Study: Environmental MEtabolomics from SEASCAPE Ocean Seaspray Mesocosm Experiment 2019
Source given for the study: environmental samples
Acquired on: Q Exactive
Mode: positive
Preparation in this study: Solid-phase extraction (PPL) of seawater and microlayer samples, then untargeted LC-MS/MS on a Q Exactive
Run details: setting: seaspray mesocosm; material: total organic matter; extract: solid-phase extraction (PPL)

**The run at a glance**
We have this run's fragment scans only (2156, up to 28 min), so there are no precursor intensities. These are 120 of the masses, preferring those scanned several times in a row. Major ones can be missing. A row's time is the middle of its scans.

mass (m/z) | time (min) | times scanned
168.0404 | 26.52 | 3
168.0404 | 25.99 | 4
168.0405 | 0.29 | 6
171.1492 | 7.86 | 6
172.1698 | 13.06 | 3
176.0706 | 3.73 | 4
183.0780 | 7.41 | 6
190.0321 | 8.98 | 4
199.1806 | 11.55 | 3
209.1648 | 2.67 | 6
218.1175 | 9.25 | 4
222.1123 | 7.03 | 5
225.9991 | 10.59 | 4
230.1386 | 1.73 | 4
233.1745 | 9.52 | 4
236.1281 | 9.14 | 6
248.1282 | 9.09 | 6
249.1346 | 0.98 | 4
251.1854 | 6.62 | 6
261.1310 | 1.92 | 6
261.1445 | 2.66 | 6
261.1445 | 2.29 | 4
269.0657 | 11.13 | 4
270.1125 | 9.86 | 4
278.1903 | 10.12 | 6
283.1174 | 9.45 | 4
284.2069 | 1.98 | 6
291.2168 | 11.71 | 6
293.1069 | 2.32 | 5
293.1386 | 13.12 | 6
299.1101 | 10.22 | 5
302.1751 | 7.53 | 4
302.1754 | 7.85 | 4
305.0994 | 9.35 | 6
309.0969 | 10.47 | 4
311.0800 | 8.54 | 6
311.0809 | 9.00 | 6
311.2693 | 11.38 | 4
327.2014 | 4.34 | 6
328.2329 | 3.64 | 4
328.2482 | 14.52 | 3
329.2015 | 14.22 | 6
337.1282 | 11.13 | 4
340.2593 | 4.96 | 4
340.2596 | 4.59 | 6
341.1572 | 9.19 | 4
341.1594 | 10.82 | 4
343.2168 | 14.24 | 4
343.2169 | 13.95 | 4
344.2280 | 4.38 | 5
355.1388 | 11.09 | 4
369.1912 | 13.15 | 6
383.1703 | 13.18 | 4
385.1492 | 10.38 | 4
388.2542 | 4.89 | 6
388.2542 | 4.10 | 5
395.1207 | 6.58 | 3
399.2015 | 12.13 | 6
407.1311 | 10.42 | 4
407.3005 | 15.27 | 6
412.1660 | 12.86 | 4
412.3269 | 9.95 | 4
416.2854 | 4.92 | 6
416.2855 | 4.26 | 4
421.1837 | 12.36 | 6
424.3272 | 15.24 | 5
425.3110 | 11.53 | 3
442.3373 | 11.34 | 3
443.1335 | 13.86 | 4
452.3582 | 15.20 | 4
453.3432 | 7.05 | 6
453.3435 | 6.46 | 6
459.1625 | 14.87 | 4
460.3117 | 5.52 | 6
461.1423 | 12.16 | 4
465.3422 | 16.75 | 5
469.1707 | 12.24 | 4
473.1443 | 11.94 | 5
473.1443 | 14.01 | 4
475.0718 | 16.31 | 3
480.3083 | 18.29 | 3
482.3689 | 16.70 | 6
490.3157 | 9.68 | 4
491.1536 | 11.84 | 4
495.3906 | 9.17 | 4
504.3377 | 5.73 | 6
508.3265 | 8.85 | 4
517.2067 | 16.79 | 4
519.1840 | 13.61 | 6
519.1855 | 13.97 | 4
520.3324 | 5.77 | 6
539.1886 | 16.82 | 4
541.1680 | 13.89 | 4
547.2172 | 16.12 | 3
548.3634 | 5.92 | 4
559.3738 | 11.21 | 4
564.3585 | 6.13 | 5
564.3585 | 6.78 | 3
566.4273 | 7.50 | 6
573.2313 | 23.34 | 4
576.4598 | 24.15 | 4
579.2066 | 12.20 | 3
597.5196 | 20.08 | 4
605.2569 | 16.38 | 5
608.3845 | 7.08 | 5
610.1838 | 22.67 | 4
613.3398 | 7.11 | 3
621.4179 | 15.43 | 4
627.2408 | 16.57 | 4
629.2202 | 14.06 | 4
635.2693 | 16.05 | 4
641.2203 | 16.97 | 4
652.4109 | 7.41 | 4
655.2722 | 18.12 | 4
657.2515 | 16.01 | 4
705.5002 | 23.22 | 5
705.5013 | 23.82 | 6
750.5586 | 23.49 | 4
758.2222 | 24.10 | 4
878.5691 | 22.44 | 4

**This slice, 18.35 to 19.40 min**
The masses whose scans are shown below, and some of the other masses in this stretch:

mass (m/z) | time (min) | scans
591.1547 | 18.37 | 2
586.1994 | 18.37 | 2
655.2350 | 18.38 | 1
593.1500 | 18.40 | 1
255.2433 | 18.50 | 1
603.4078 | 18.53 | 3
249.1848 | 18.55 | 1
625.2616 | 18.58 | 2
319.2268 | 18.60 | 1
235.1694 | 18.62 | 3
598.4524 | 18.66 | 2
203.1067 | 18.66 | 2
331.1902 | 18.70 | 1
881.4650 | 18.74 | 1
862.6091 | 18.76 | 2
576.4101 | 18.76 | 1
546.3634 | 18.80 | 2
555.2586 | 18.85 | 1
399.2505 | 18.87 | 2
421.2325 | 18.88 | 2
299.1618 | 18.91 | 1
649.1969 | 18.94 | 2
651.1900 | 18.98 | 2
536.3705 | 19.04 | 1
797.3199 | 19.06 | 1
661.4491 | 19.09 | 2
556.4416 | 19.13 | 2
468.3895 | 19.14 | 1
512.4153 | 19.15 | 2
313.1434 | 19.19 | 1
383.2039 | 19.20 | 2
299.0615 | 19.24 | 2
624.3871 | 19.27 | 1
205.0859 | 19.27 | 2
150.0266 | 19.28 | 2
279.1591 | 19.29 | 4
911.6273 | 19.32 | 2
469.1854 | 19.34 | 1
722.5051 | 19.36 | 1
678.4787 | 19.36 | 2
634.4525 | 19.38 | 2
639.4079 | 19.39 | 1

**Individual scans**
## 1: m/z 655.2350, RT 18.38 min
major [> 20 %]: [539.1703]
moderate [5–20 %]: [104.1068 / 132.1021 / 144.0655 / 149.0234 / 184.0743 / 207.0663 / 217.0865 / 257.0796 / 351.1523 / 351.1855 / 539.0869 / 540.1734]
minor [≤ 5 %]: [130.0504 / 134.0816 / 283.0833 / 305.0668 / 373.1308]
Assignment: Best ion formula, uncertain: C32H40NaO13+. A better scan would help confirm this.

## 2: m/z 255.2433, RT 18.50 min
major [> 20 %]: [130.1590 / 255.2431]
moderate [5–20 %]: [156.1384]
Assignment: Likely formula C15H30N2O ([M+H]+, ion C15H31N2O+). Likely class: Organic carbonic acids and derivatives.
Fragment ions:
130.1590: C8H20N+
156.1384: C9H18NO+ (loss of C6H13N)
255.2431: C15H31N2O+ precursor
Ranked candidates for C15H30N2O [M+H]+:
1,1-dibutyl-3-cyclohexylurea, CCCCN(CCCC)C(=O)NC1CCCCC1 (0.32)
3-cyclohexyl-1,1-bis(2-methylpropyl)urea, CC(C)CN(CC(C)C)C(=O)NC1CCCCC1 (0.17)
something else (0.51)

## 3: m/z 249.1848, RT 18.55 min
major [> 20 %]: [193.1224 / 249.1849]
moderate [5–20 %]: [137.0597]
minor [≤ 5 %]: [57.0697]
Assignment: Likely 3',5'-Bis(tert-butyl)-4'-hydroxyacetophenone, CC(=O)c1cc(C(C)(C)C)c(O)c(C(C)(C)C)c1 (C16H24O2, [M+H]+).
Fragment ions:
137.0597: C8H9O2+
193.1224: C12H17O2+ (piece *c1cc(C(C)=O)cc(C(C)(C)C)c1O)
249.1849: C16H25O2+ precursor
Ranked candidates for C16H24O2 [M+H]+:
3',5'-Bis(tert-butyl)-4'-hydroxyacetophenone, CC(=O)c1cc(C(C)(C)C)c(O)c(C(C)(C)C)c1 (0.86)
1-(3,5-dibutyl-4-hydroxyphenyl)ethanone, CCCCc1cc(C(C)=O)cc(CCCC)c1O (0.04)
something else (0.10)

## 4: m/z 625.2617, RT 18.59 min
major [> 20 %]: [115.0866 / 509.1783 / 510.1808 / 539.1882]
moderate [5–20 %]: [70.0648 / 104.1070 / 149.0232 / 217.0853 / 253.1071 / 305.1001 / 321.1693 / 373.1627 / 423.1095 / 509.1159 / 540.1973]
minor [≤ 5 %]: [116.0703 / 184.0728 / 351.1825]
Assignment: Likely formula C32H42O11 ([M+Na]+, ion C32H42NaO11+).
Fragment ions:
149.0232: C8H5O3+
217.0853: C13H13O3+
253.1071: C13H17O5+
305.1001: C14H18NaO6+
321.1693: C18H25O5+
373.1627: C19H26NaO6+
509.1783: C26H30NaO9+
539.1882: C27H32NaO10+ (loss of C5H10O)

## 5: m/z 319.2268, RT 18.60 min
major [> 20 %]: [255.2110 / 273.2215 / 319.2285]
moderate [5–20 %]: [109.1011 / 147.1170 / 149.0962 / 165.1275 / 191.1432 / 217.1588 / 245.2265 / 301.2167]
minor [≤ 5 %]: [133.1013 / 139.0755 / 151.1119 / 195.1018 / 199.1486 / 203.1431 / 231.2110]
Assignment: Likely formula C20H30O3 ([M+H]+, ion C20H31O3+). Likely class: Prenol lipids.
Fragment ions:
109.1011: C8H13+
133.1013: C10H13+
139.0755: C8H11O2+
147.1170: C11H15+
149.0962: C10H13O+
151.1119: C10H15O+
165.1275: C11H17O+
191.1432: C13H19O+
195.1018: C11H15O3+
199.1486: C15H19+
203.1431: C14H19O+
217.1588: C15H21O+
231.2110: C17H27+ (loss of C3H4O3)
245.2265: C18H29+ (loss of C2H2O3)
255.2110: C19H27+ (loss of CH2O2 + H2O)
273.2215: C19H29O+ (loss of CH2O2)
301.2167: C20H29O2+ (loss of H2O)
319.2285: C20H31O3+ precursor

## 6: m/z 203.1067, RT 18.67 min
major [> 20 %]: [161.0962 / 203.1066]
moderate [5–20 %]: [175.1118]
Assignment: Composition C13H15O2+; not identified further.
Fragment ions:
161.0962: C11H13O+ (loss of C2H2O)
175.1118: C12H15O+ (loss of CO)
203.1066: C13H15O2+ precursor

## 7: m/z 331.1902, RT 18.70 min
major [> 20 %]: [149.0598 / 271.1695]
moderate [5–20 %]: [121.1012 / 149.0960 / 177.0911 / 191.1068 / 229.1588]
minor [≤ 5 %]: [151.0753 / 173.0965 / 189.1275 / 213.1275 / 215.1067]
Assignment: Likely formula C20H26O4 ([M+H]+, ion C20H27O4+).
Fragment ions:
121.1012: C9H13+
149.0598: C9H9O2+
149.0960: C10H13O+
177.0911: C11H13O2+
191.1068: C12H15O2+
229.1588: C16H21O+
271.1695: C18H23O2+ (loss of C2H4O2)

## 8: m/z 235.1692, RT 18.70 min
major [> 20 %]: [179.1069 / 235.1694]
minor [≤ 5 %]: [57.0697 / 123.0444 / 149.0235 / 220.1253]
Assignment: Likely 3,5-Ditert-butyl-4-hydroxybenzaldehyde, CC(C)(C)c1cc(C=O)cc(C(C)(C)C)c1O (C15H22O2, [M+H]+).
Fragment ions:
57.0697: C4H9+ (piece *C(C)(C)C)
179.1069: C11H15O2+ (piece *c1cc(C=O)cc(C(C)(C)C)c1O)
235.1694: C15H23O2+ precursor
Ranked candidates for C15H22O2 [M+H]+:
3,5-Ditert-butyl-4-hydroxybenzaldehyde, CC(C)(C)c1cc(C=O)cc(C(C)(C)C)c1O (0.86)
3,5-Di-tert-butylsalicylaldehyde, CC(C)(C)c1cc(C=O)c(O)c(C(C)(C)C)c1 (0.06)
something else (0.08)

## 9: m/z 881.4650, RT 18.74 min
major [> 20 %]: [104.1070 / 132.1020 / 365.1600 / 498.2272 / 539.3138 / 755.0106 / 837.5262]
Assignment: Best ion formula, uncertain: C47H70NaO14+. A better scan would help confirm this.

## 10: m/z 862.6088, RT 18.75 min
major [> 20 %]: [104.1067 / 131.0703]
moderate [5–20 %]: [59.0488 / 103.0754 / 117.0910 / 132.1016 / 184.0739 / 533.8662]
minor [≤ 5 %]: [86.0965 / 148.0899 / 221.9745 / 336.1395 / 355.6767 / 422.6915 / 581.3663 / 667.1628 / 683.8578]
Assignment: Small ions: 132.1016 C6H14NO2+, 131.0703 C6H11O3+, 117.0910 C6H13O2+, 104.1067 C5H14NO+, 103.0754 C5H11O2+, 59.0488 C3H7O+. No formula scored well. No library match.

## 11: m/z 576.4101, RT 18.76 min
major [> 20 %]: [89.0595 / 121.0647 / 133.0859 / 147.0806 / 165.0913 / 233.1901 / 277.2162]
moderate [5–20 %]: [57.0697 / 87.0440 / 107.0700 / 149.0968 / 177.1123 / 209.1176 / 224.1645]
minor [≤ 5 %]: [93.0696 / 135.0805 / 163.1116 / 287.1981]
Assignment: [M+NH4]+ of C30H54O9; best candidate, uncertain: Anapoe-X-114, CC(C)(C)CC(C)(C)c1ccc(OCCOCCOCCOCCOCCOCCOCCOCCO)cc1.
Fragment ions:
57.0697: C4H9+
87.0440: C4H7O2+
89.0595: C4H9O2+
93.0696: C7H9+
107.0700: C4H11O3+
121.0647: C8H9O+
133.0859: C6H13O3+
135.0805: C9H11O+
147.0806: C10H11O+
149.0968: C10H13O+
163.1116: C11H15O+
165.0913: C10H13O2+
177.1123: C8H17O4+
209.1176: C12H17O3+
224.1645: C13H22NO2+
233.1901: C16H25O+
277.2162: C18H29O2+
Ranked candidates for C30H54O9 [M+NH4]+:
Anapoe-X-114, CC(C)(C)CC(C)(C)c1ccc(OCCOCCOCCOCCOCCOCCOCCOCCO)cc1 (0.51)
CCCCCCCCc1ccc(OCCOCCOCCOCCOCCOCCOCCOCCO)cc1 (0.11)
something else (0.38)

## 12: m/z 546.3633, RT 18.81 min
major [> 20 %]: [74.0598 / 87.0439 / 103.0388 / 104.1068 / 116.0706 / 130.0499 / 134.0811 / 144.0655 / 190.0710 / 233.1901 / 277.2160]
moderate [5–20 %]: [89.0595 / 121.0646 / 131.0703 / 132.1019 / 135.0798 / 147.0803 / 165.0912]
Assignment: Composition C28H52NO9+; not identified further.
Fragment ions:
87.0439: C4H7O2+
89.0595: C4H9O2+
103.0388: C4H7O3+
121.0646: C8H9O+
131.0703: C6H11O3+
135.0798: C9H11O+
147.0803: C10H11O+
165.0912: C10H13O2+
190.0710: C7H12NO5+
233.1901: C16H25O+
277.2160: C18H29O2+

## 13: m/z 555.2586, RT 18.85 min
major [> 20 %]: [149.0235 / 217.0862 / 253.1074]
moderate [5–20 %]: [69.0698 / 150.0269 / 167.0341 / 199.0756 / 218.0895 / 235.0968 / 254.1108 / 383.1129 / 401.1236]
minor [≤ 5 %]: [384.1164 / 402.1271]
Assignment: Best ion formula, uncertain: C31H39O9+. Another ion of the same compound would help confirm this.
Fragment ions:
69.0698: C5H9+
149.0235: C8H5O3+
167.0341: C8H7O4+
199.0756: C13H11O2+
217.0862: C13H13O3+
235.0968: C13H15O4+
253.1074: C13H17O5+
383.1129: C21H19O7+
401.1236: C21H21O8+

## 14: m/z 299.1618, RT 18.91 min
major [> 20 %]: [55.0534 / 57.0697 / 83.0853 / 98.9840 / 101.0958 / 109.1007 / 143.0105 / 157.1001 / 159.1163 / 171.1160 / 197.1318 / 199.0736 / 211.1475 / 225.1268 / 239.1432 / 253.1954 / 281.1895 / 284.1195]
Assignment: [M+H]+ of C12H27O6P; best candidate, uncertain: Bis(2-butoxyethyl) hydrogen phosphate, CCCCOCCOP(=O)(O)OCCOCCCC.

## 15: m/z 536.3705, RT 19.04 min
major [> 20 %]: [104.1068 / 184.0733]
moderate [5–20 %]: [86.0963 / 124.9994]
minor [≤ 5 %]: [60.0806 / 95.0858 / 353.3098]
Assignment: [M+H]+ of LPC 19:1, C27H54NO7P (rule-based lipid annotation).
Fragment ions:
86.0963: C5H12N+
104.1068: C5H14NO+
124.9994: C2H6O4P+
184.0733: C5H15NO4P+

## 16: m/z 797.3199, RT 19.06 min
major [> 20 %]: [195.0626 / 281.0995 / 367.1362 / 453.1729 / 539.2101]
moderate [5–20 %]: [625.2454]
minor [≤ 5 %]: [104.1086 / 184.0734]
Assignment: Likely formula C36H54O18 ([M+Na]+, ion C36H54NaO18+). Likely class: Carboxylic acids and derivatives.
Fragment ions:
195.0626: C8H12NaO4+
281.0995: C12H18NaO6+
367.1362: C16H24NaO8+
453.1729: C20H30NaO10+
539.2101: C24H36NaO12+
625.2454: C28H42NaO14+
Ranked candidates for C36H54O18 [M+Na]+:
CC1CC(=O)OC(C)CC(=O)OC(C)CC(=O)OC(C)CC(=O)OC(C)CC(=O)OC(C)CC(=O)OC(C)CC(=O)OC(C)CC(=O)OC(C)CC(=O)O1 (in silico) (0.18)
something else (0.82)

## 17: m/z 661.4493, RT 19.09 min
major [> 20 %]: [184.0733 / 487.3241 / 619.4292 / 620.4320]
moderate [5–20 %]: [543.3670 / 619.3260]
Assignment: Composition C33H66NaO11+; not identified further. Another ion of the same compound would help confirm this.

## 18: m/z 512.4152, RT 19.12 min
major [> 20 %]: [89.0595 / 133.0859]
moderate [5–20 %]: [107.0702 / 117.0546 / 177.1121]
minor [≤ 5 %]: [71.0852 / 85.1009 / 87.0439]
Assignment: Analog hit: Polidocanol | CCCCCCCCCCCCOCCOCCOCCOCCOCCOCCOCCOCCOCCO | [M+NH4]+ | delta -88.0524 | -C4H8O2. That gives C26H54O8 ([M+NH4]+). The formula is firmer than the structure.
Fragment ions:
71.0852: C5H11+
85.1009: C6H13+
87.0439: C4H7O2+
89.0595: C4H9O2+
107.0702: C4H11O3+
133.0859: C6H13O3+
177.1121: C8H17O4+

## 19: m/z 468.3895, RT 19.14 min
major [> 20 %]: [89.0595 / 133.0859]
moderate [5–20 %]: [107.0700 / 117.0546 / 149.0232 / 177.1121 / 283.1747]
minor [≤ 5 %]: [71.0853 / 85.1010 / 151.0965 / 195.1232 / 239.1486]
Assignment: Likely formula C24H50O7 ([M+NH4]+, ion C24H54NO7+). Likely class: Organooxygen compounds.
Fragment ions:
71.0853: C5H11+
85.1010: C6H13+
107.0700: C4H11O3+
117.0546: C5H9O3+
239.1486: C10H23O6+
283.1747: C12H27O7+
Ranked candidates for C24H50O7 [M+NH4]+:
Hexaethylene glycol monododecyl ether, CCCCCCCCCCCCOCCOCCOCCOCCOCCOCCO (0.38)
CCCCCCCCCCC(C)OCCOCCOCCOCCOCCOCCO (in silico) (0.05)
something else (0.57)

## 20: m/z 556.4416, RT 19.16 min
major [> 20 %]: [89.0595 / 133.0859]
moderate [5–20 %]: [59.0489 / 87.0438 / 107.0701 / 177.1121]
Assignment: [M+NH4]+ of C28H58O9; a weak lead is Octaethylene glycol monododecyl ether, CCCCCCCCCCCCOCCOCCOCCOCCOCCOCCOCCOCCO or something close to it. Likely class: Organooxygen compounds.
Fragment ions:
59.0489: C3H7O+
87.0438: C4H7O2+
89.0595: C4H9O2+
107.0701: C4H11O3+
133.0859: C6H13O3+
177.1121: C8H17O4+

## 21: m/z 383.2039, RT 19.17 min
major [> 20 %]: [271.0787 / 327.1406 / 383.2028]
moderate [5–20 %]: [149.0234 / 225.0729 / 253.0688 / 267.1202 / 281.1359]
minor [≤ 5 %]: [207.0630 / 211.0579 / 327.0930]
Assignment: Likely Tributyl citrate, CCCCOC(=O)CC(O)(CC(=O)OCCCC)C(=O)OCCCC (C18H32O7, [M+Na]+). Likely class: Carboxylic acids and derivatives.
Fragment ions:
149.0234: C8H5O3+
207.0630: C9H12NaO4+
211.0579: C8H12NaO5+
225.0729: C9H14NaO5+
253.0688: C10H14NaO6+
267.1202: C12H20NaO5+
271.0787: C10H16NaO7+
281.1359: C13H22NaO5+
327.1406: C14H24NaO7+ (loss of C4H8)
383.2028: C18H32NaO7+ precursor
Ranked candidates for C18H32O7 [M+Na]+:
Tributyl citrate, CCCCOC(=O)CC(O)(CC(=O)OCCCC)C(=O)OCCCC (0.86)
tris(2-methylpropyl) 2-hydroxypropane-1,2,3-tricarboxylate, CC(C)COC(=O)CC(O)(CC(=O)OCC(C)C)C(=O)OCC(C)C (0.06)
something else (0.08)

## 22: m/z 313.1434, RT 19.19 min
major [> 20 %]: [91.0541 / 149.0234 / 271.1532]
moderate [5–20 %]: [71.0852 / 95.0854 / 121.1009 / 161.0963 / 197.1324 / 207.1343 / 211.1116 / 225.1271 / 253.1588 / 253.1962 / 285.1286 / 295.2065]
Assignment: [M+H]+ of C19H20O4; a weak lead is Benzyl butyl phthalate, CCCCOC(=O)c1ccccc1C(=O)OCc1ccccc1 or something close to it. Likely class: Benzene and substituted derivatives.
Fragment ions:
71.0852: C5H11+
91.0541: C7H7+
95.0854: C7H11+
121.1009: C9H13+
149.0234: C8H5O3+
161.0963: C11H13O+
197.1324: C15H17+
211.1116: C15H15O+
225.1271: C16H17O+ (loss of C3H4O3)
Ranked candidates for C19H20O4 [M+H]+:
Benzyl butyl phthalate, CCCCOC(=O)c1ccccc1C(=O)OCc1ccccc1 (0.41)
Neopentyl glycol dibenzoate, CC(C)(COC(=O)c1ccccc1)COC(=O)c1ccccc1 (0.06)
something else (0.53)

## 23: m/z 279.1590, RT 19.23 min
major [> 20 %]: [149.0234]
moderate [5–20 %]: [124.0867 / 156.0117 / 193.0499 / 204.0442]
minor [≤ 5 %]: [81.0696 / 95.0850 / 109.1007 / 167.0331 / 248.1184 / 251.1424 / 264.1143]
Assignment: Likely formula C16H22O4 ([M+H]+, ion C16H23O4+). Likely class: Benzene and substituted derivatives.
Fragment ions:
95.0850: C7H11+
149.0234: C8H5O3+
193.0499: C10H9O4+ (loss of C6H14)
Ranked candidates for C16H22O4 [M+H]+:
Octyl hydrogen phthalate, CCCCCCCCOC(=O)c1ccccc1C(=O)O (0.21)
Dibutyl phthalate, CCCCOC(=O)c1ccccc1C(=O)OCCCC (0.06)
1-O-butyl 2-O-tert-butyl benzene-1,2-dicarboxylate, CCCCOC(=O)c1ccccc1C(=O)OC(C)(C)C (0.06)
something else (0.67)

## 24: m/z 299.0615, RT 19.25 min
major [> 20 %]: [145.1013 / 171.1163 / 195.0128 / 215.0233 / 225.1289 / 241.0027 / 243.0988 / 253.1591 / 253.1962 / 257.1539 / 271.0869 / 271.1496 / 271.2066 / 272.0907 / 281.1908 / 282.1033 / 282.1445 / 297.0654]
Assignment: Best ion formula, uncertain: C9H15O11+. Possibly formed in the source.

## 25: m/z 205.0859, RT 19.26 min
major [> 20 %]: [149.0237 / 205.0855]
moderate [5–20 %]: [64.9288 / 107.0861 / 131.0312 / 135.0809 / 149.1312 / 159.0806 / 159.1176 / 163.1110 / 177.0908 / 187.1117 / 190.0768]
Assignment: Composition C12H13O3+; not identified further. Possibly formed in the source.

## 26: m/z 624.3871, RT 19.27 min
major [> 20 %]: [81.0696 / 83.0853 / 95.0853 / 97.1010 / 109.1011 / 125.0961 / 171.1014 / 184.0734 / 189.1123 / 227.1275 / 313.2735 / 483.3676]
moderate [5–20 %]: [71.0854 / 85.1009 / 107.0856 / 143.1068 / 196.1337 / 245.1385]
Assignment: Composition C30H59NO10P+; not identified further. Likely class: Glycerophospholipids.
Fragment ions:
71.0854: C5H11+
81.0696: C6H9+
83.0853: C6H11+
85.1009: C6H13+
95.0853: C7H11+
97.1010: C7H13+
107.0856: C8H11+
109.1011: C8H13+
125.0961: C8H13O+
143.1068: C8H15O2+
171.1014: C9H15O3+
184.0734: C5H15NO4P+
189.1123: C9H17O4+
196.1337: C11H18NO2+
227.1275: C12H19O4+
245.1385: C12H21O5+
313.2735: C19H37O3+
483.3676: C28H51O6+

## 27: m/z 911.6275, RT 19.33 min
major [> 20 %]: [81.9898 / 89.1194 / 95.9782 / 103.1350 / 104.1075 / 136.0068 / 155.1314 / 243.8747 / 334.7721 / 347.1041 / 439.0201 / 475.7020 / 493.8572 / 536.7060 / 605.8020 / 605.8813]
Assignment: Best ion formula, uncertain: C45H92NaO16+. Another ion of the same compound would help confirm this.

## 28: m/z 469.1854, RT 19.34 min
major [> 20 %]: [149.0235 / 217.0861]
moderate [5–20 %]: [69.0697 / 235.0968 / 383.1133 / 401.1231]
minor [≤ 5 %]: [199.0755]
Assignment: Best ion formula, uncertain: C26H29O8+.
Fragment ions:
69.0697: C5H9+
149.0235: C8H5O3+
217.0861: C13H13O3+
235.0968: C13H15O4+
383.1133: C21H19O7+ (loss of C5H10O)
401.1231: C21H21O8+ (loss of C5H8)

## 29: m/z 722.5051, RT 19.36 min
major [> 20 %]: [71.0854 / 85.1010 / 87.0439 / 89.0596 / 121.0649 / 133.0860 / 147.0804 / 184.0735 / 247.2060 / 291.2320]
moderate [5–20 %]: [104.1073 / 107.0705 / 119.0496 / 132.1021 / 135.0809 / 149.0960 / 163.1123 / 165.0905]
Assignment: [M+NH4]+ of C37H68O12; a weak lead is CCCCCCCCCc1ccc(OCCOCCOCCOCCOCCOCCOCCOCCOCCOCCOCCO)cc1 or something close to it. Likely class: Phenol ethers.
Fragment ions:
71.0854: C5H11+
85.1010: C6H13+
87.0439: C4H7O2+
89.0596: C4H9O2+
107.0705: C4H11O3+
119.0496: C8H7O+
121.0649: C8H9O+
133.0860: C6H13O3+
135.0809: C9H11O+
147.0804: C10H11O+
149.0960: C10H13O+
163.1123: C11H15O+
165.0905: C10H13O2+
247.2060: C17H27O+
291.2320: C19H31O2+
Ranked candidates for C37H68O12 [M+NH4]+:
CCCCCCCCCc1ccc(OCCOCCOCCOCCOCCOCCOCCOCCOCCOCCOCCO)cc1 (0.37)
CCCCCCC(C)(C)c1ccc(OCCOCCOCCOCCOCCOCCOCCOCCOCCOCCOCCO)cc1 (0.11)
CCC(C)CCC(CC)c1ccc(OCCOCCOCCOCCOCCOCCOCCOCCOCCOCCOCCO)cc1 (0.06)
something else (0.46)

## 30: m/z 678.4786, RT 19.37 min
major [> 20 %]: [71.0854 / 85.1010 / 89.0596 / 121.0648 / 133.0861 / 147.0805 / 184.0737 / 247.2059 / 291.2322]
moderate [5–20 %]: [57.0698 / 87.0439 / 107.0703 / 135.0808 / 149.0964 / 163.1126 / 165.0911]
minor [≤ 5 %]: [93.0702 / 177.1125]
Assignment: Small ions: 165.0911 C10H13O2+, 149.0964 C10H13O+, 135.0808 C9H11O+, 133.0861 C6H13O3+, 121.0648 C8H9O+, 107.0703 C4H11O3+, 89.0596 C4H9O2+, 87.0439 C4H7O2+, 85.1010 C6H13+, 71.0854 C5H11+, 57.0698 C4H9+. No formula scored well. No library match.

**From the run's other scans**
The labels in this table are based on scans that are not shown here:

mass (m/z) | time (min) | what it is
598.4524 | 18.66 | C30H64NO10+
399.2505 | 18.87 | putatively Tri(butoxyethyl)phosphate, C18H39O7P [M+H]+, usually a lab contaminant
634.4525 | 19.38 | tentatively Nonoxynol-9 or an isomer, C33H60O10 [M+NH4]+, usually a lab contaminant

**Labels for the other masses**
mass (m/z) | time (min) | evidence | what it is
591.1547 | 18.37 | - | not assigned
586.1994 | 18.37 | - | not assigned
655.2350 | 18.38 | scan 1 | tentatively C32H40NaO13+
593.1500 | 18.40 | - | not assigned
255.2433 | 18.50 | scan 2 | probably C15H30N2O [M+H]+
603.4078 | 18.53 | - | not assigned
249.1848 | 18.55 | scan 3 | likely 3',5'-Bis(tert-butyl)-4'-hydroxyacetophenone, C16H24O2 [M+H]+, usually a lab contaminant
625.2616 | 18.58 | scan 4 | probably C32H42O11 [M+Na]+
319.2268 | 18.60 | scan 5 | probably C20H30O3 [M+H]+
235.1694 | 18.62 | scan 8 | likely 3,5-Ditert-butyl-4-hydroxybenzaldehyde, C15H22O2 [M+H]+, usually a lab contaminant
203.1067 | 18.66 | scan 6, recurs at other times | C13H15O2+ (perhaps background, or a peak's tail)
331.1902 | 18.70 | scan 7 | probably C20H26O4 [M+H]+
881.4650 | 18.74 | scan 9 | tentatively C47H70NaO14+
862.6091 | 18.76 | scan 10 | not assigned
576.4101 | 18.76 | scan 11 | tentatively Anapoe-X-114, C30H54O9 [M+NH4]+, usually a lab contaminant
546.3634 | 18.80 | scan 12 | C28H52NO9+
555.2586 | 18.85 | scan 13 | tentatively C31H39O9+
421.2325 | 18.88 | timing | probably [M+Na]+ of the molecule that gives 399.2505 (putatively Tri(butoxyethyl)phosphate), usually a lab contaminant
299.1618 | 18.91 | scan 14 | tentatively Bis(2-butoxyethyl) hydrogen phosphate, C12H27O6P [M+H]+, usually a lab contaminant
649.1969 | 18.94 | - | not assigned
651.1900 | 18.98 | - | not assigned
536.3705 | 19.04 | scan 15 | LPC 19:1, C27H54NO7P [M+H]+
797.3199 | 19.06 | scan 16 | probably C36H54O18 [M+Na]+
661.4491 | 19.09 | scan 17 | probably C33H66NaO11+
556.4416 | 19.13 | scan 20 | tentatively Octaethylene glycol monododecyl ether or an isomer, C28H58O9 [M+NH4]+, usually a lab contaminant
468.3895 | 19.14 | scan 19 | probably C24H50O7 [M+NH4]+
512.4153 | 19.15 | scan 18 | probably C26H54O8 [M+NH4]+
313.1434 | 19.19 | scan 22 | tentatively Benzyl butyl phthalate or an isomer, C19H20O4 [M+H]+, usually a lab contaminant
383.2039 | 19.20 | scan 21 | likely Tributyl citrate, C18H32O7 [M+Na]+, usually a lab contaminant
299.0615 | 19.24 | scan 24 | tentatively C9H15O11+
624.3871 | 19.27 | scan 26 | C30H59NO10P+
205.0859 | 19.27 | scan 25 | probably C12H13O3+
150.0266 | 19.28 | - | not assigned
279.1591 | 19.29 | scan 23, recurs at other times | probably C16H22O4 [M+H]+ (perhaps background, or a peak's tail)
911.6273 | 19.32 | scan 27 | tentatively C45H92NaO16+
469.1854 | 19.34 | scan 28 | tentatively C26H29O8+
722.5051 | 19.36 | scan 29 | tentatively CCCCCCCCCc1ccc(OCCOCCOCCOCCOCCOCCOCCOCCOCCOCCOCCO)cc1 or an isomer, C37H68O12 [M+NH4]+, usually a lab contaminant
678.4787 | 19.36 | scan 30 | not assigned
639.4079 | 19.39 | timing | probably [M+Na]+ of the molecule that gives 634.4525 (tentatively Nonoxynol-9 or an isomer), usually a lab contaminant

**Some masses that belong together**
- At 18.87 min, 2 masses probably come from one molecule, putatively Tri(butoxyethyl)phosphate (C18H39O7P), usually a lab contaminant: 399.2505 [M+H]+ and 421.2325 [M+Na]+.
- At 19.38 min, 2 masses probably come from one molecule, tentatively Nonoxynol-9 or an isomer (C33H60O10), usually a lab contaminant: 634.4525 [M+NH4]+ and 639.4079 [M+Na]+.